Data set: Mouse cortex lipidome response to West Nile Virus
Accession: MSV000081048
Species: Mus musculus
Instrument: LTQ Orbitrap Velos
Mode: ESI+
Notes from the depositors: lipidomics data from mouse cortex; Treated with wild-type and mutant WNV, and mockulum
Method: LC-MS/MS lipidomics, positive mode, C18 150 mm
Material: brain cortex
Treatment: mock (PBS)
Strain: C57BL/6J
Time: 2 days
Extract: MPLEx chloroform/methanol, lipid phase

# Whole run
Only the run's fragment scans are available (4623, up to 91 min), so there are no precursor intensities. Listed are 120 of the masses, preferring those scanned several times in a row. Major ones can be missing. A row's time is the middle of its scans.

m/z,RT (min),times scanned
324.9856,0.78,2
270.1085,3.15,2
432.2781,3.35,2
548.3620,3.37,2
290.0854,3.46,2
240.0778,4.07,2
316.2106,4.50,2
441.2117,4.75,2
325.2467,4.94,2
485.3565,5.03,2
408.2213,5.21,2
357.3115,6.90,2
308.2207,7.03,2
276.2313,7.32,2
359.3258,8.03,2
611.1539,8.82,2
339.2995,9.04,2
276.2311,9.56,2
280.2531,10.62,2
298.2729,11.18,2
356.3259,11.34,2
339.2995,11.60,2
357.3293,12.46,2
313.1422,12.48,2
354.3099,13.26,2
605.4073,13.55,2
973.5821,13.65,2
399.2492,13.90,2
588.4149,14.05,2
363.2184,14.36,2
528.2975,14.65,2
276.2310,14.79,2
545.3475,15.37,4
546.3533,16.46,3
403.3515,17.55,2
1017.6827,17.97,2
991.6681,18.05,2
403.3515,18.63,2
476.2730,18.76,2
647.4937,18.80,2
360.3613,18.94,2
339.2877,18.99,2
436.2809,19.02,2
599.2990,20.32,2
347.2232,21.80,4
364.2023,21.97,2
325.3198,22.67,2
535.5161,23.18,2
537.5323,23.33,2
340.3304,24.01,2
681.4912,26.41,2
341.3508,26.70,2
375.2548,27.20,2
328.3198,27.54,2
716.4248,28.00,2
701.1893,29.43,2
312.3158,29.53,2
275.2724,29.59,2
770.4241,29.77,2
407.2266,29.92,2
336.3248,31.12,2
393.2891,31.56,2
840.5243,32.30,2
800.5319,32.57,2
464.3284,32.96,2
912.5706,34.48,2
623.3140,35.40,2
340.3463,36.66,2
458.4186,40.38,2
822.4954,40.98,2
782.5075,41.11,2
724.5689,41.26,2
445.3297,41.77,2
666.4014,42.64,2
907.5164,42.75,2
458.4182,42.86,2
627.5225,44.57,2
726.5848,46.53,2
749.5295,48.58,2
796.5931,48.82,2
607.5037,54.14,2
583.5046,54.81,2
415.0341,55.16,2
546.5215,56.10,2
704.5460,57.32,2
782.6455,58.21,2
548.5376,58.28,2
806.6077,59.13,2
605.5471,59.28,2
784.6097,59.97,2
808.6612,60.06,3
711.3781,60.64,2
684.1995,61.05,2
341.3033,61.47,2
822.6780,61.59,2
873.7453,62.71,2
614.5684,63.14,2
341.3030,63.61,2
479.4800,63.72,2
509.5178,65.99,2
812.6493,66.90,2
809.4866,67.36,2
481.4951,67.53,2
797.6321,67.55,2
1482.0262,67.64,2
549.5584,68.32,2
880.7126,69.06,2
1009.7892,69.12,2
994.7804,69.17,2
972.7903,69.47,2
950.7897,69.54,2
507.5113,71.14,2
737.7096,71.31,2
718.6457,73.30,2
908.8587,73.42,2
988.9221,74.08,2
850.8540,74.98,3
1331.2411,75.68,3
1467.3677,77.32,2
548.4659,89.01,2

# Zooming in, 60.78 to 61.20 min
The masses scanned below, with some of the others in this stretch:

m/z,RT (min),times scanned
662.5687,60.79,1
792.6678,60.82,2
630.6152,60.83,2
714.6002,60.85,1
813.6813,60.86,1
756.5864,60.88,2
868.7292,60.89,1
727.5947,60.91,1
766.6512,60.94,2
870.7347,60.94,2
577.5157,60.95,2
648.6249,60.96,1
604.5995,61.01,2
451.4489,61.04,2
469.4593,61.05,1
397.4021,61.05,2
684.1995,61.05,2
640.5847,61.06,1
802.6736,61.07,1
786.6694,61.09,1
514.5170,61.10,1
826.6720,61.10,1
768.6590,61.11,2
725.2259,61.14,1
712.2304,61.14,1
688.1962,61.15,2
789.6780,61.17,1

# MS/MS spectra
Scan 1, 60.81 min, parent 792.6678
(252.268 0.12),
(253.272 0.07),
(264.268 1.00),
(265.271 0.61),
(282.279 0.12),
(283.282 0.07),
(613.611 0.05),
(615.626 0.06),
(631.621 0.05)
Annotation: Tentatively the lipid HexCer 42:2;O2 (C48H91NO8, [M+H-H2O]+). Confidence 0.70.
Annotated peaks: 252.268 C17H34N+ | 264.268 C18H34N+ | 282.279 C18H36NO+ | 613.611 C39H81O4+

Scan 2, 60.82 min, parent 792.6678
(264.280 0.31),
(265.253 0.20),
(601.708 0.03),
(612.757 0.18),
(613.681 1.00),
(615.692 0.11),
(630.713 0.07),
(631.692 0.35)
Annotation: Ion formula C48H90NO7+; adduct and structure open. This scan alone may not settle the call. Some main peaks are unassigned, so the spectrum may be mixed.

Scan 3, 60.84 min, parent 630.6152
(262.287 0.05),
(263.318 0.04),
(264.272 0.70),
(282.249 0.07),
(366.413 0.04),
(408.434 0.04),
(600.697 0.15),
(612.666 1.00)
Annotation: Best ion formula, uncertain: C42H80NO2+. This scan alone may not settle the call. Some main peaks are unassigned, so the spectrum may be mixed.

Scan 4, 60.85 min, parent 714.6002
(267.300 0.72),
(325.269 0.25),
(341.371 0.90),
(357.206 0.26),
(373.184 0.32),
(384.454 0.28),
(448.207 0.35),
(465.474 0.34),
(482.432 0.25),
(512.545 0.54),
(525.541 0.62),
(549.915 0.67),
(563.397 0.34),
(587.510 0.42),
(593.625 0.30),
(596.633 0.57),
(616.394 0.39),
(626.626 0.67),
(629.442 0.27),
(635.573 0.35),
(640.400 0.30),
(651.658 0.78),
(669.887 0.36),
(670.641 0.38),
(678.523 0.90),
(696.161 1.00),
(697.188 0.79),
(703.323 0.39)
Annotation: Best ion formula, uncertain: C45H80NO5+. This scan alone may not settle the call.

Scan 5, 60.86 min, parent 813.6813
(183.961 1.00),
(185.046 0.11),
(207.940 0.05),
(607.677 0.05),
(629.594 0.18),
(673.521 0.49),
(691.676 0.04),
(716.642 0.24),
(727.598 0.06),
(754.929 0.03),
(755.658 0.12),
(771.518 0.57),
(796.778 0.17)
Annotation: Best ion formula, uncertain: C47H94N2O6P+. This scan alone may not settle the call. Some main peaks are unassigned, so the spectrum may be mixed.

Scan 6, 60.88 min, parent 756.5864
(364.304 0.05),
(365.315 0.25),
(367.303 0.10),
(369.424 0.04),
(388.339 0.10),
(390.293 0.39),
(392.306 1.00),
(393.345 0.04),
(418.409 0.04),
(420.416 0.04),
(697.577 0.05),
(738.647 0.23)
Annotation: Best ion formula, uncertain: C43H83NO7P+. Confidence 0.73. Class: Glycerophospholipids. This scan alone may not settle the call.
Annotated peaks: 365.315 C20H46O3P+ | 388.339 C22H46NO4+

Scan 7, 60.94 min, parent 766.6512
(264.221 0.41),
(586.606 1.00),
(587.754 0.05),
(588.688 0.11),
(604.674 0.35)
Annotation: C46H88NO7+; most likely C46H89NO8 as [M+H-H2O]+. No structure assigned. This scan alone may not settle the call. Confidence 0.92.
Annotated peaks: 604.674 C42H86N+

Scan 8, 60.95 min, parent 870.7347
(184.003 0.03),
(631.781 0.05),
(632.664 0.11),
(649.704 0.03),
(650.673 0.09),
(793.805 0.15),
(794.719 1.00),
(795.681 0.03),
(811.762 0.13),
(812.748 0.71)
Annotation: Best ion formula, uncertain: C51H100NO9+. This scan alone may not settle the call. Confidence 0.72.
Annotated peaks: 794.719 C49H96NO6+ (loss of C2H4O3)

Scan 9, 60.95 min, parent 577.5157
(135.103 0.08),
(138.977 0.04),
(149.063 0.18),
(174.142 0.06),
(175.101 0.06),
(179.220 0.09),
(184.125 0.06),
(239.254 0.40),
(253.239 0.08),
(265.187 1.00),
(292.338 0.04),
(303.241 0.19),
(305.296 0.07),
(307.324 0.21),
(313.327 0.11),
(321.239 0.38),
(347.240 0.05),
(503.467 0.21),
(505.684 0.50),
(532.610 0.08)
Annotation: Ion formula C37H69O4+; adduct and structure open. This scan alone may not settle the call.

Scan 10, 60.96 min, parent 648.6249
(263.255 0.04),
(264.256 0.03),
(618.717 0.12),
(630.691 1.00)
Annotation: Best ion formula, uncertain: C42H82NO3+. This scan alone may not settle the call. Some main peaks are unassigned, so the spectrum may be mixed.

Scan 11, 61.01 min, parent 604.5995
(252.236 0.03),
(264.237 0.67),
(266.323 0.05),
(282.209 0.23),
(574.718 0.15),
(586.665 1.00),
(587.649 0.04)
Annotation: Ion formula C40H78NO2+; adduct and structure open. This scan alone may not settle the call. Some main peaks are unassigned, so the spectrum may be mixed.

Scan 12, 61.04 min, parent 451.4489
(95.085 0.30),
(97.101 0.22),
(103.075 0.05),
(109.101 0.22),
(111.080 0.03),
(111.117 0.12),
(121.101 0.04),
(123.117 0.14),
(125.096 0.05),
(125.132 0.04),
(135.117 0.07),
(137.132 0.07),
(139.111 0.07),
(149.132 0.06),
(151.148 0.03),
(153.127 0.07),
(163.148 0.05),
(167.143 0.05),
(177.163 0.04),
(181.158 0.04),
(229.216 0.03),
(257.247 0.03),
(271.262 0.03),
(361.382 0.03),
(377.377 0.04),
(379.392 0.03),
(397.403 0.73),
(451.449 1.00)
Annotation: Ranked ion formulas (unconfirmed): C30H59O2+, score 0.88. Under C30H59O2+: fragment formulas: 397.403 C26H53O2+, 379.392 C26H51O+, 377.377 C26H49O+, 181.158 C12H21O+, 177.163 C13H21+, 167.143 C11H19O+, 163.148 C12H19+, 153.127 C10H17O+, 149.132 C11H17+, 139.111 C9H15O+, 137.132 C10H17+, 135.117 C10H15+, 125.132 C9H17+, 125.096 C8H13O+, 123.117 C9H15+, 121.101 C9H13+, 111.117 C8H15+, 111.080 C7H11O+, 109.101 C8H13+, 103.075 C5H11O2+, 97.101 C7H13+, 95.085 C7H11+.

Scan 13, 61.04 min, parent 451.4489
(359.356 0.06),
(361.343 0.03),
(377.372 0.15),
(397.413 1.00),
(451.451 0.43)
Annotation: Best ion formula, uncertain: C30H59O2+. Another ion of the same compound would help confirm this.

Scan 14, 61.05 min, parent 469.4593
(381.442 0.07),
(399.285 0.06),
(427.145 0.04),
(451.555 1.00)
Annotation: Best ion formula, uncertain: C30H61O3+. This scan alone may not settle the call.

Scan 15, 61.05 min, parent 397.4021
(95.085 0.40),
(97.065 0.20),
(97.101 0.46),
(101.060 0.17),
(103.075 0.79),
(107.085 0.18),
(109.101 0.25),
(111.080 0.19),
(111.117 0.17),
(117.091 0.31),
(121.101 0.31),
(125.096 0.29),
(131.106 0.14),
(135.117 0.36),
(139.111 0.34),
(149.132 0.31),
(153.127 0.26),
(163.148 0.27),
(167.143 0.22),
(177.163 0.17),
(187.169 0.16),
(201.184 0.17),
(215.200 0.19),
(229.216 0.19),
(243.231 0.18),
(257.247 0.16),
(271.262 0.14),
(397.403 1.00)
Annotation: C26H53O2+; most likely C26H52O2 as [M+H]+. No structure assigned. Confidence 0.85. Class: Fatty Acyls.
Ranked candidates for C26H52O2 [M+H]+: Methyl pentacosanoate, CCCCCCCCCCCCCCCCCCCCCCCCC(=O)OC, p=0.11 | Ethyl tetracosanoate, CCCCCCCCCCCCCCCCCCCCCCCC(=O)OCC, p=0.04 | octyl octadecanoate, CCCCCCCCCCCCCCCCCC(=O)OCCCCCCCC, p=0.03 | not listed, p=0.82
Annotated peaks: 95.085 C7H11+ | 97.065 C6H9O+ | 97.101 C7H13+ | 101.060 C5H9O2+ | 103.075 C5H11O2+ | 107.085 C8H11+ | 109.101 C8H13+ | 111.080 C7H11O+ | 111.117 C8H15+ | 117.091 C6H13O2+ | 121.101 C9H13+ | 125.096 C8H13O+ | 131.106 C7H15O2+ | 135.117 C10H15+ | 139.111 C9H15O+ | 149.132 C11H17+ | 153.127 C10H17O+ | 163.148 C12H19+ | 167.143 C11H19O+ | 177.163 C13H21+ | 187.169 C11H23O2+ | 201.184 C12H25O2+ | 215.200 C13H27O2+ | 229.216 C14H29O2+ | 243.231 C15H31O2+ | 257.247 C16H33O2+ | 271.262 C17H35O2+ | 397.403 precursor

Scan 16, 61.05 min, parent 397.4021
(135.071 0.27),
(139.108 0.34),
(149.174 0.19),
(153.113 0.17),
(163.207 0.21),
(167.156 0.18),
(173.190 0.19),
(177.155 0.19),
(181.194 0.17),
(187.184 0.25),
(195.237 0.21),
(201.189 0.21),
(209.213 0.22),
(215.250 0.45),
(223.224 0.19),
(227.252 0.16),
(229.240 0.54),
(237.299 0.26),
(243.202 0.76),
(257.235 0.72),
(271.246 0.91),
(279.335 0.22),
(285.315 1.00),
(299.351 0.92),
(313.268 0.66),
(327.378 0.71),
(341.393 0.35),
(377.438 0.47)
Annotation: Best ion formula, uncertain: C26H53O2+. Some main peaks are unassigned, so the spectrum may be mixed.

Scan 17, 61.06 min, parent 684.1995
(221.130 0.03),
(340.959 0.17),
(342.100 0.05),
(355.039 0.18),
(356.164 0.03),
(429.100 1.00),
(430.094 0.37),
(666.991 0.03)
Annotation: Likely siloxane background ion. This scan alone may not settle the call. Confidence 0.93.

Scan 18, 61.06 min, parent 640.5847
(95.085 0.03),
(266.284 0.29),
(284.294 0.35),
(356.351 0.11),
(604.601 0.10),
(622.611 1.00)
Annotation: Ion formula C39H78NO5+; adduct and structure open. Some main peaks are unassigned, so the spectrum may be mixed.

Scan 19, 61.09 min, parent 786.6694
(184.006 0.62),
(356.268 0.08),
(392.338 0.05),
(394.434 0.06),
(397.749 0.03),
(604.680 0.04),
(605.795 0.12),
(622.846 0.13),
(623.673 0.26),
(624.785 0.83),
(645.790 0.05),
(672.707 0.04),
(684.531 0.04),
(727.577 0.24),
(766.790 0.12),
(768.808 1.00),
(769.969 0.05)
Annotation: Best ion formula, uncertain: C46H90NO8+. What was isolated is the M+2 isotope of that ion.

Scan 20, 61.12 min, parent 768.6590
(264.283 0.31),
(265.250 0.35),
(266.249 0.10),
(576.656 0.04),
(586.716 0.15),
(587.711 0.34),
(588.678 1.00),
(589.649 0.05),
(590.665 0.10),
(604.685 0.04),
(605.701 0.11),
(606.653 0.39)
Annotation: Best ion formula, uncertain: C46H88NO7+. What was isolated is the M+2 isotope of that ion.

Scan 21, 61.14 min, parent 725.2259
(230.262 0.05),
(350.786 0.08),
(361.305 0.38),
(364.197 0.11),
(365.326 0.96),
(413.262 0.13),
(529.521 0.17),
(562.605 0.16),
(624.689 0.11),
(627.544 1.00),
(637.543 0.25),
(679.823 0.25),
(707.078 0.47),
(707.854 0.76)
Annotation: Best ion formula, uncertain: C33H41O18+. This scan alone may not settle the call. Some main peaks are unassigned, so the spectrum may be mixed.

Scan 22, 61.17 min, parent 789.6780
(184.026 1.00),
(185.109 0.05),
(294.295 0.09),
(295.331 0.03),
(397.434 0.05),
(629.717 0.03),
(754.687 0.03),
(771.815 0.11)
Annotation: Best ion formula, uncertain: C45H94N2O6P+. This scan alone may not settle the call.

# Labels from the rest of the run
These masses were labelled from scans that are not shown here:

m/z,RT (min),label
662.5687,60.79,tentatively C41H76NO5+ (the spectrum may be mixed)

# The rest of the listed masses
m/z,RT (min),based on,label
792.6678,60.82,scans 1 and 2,"tentatively HexCer 42:2;O2, C48H91NO8 [M+H-H2O]+"
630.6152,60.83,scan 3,tentatively C42H80NO2+ (the spectrum may be mixed)
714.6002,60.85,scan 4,tentatively C45H80NO5+
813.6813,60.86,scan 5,tentatively C47H94N2O6P+ (the spectrum may be mixed)
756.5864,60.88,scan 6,tentatively C43H83NO7P+
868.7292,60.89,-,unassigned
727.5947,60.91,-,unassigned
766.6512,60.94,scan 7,probably C46H89NO8 [M+H-H2O]+
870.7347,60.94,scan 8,tentatively C51H100NO9+
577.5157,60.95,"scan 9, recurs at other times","probably C37H69O4+ (perhaps background, or a peak's tail)"
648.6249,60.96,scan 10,tentatively C42H82NO3+ (the spectrum may be mixed)
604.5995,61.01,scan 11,probably C40H78NO2+ (the spectrum may be mixed)
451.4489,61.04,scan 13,tentatively C30H59O2+
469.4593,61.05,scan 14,tentatively C30H61O3+
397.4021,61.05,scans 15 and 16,probably C26H52O2 [M+H]+
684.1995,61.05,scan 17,probably a siloxane background ion
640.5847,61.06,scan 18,probably C39H78NO5+ (the spectrum may be mixed)
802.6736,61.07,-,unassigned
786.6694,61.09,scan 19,perhaps an isotope peak of C46H90NO8+
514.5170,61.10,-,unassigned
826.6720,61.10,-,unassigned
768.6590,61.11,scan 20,perhaps an isotope peak of C46H88NO7+
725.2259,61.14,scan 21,tentatively C33H41O18+ (the spectrum may be mixed)
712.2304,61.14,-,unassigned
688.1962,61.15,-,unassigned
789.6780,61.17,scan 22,tentatively C45H94N2O6P+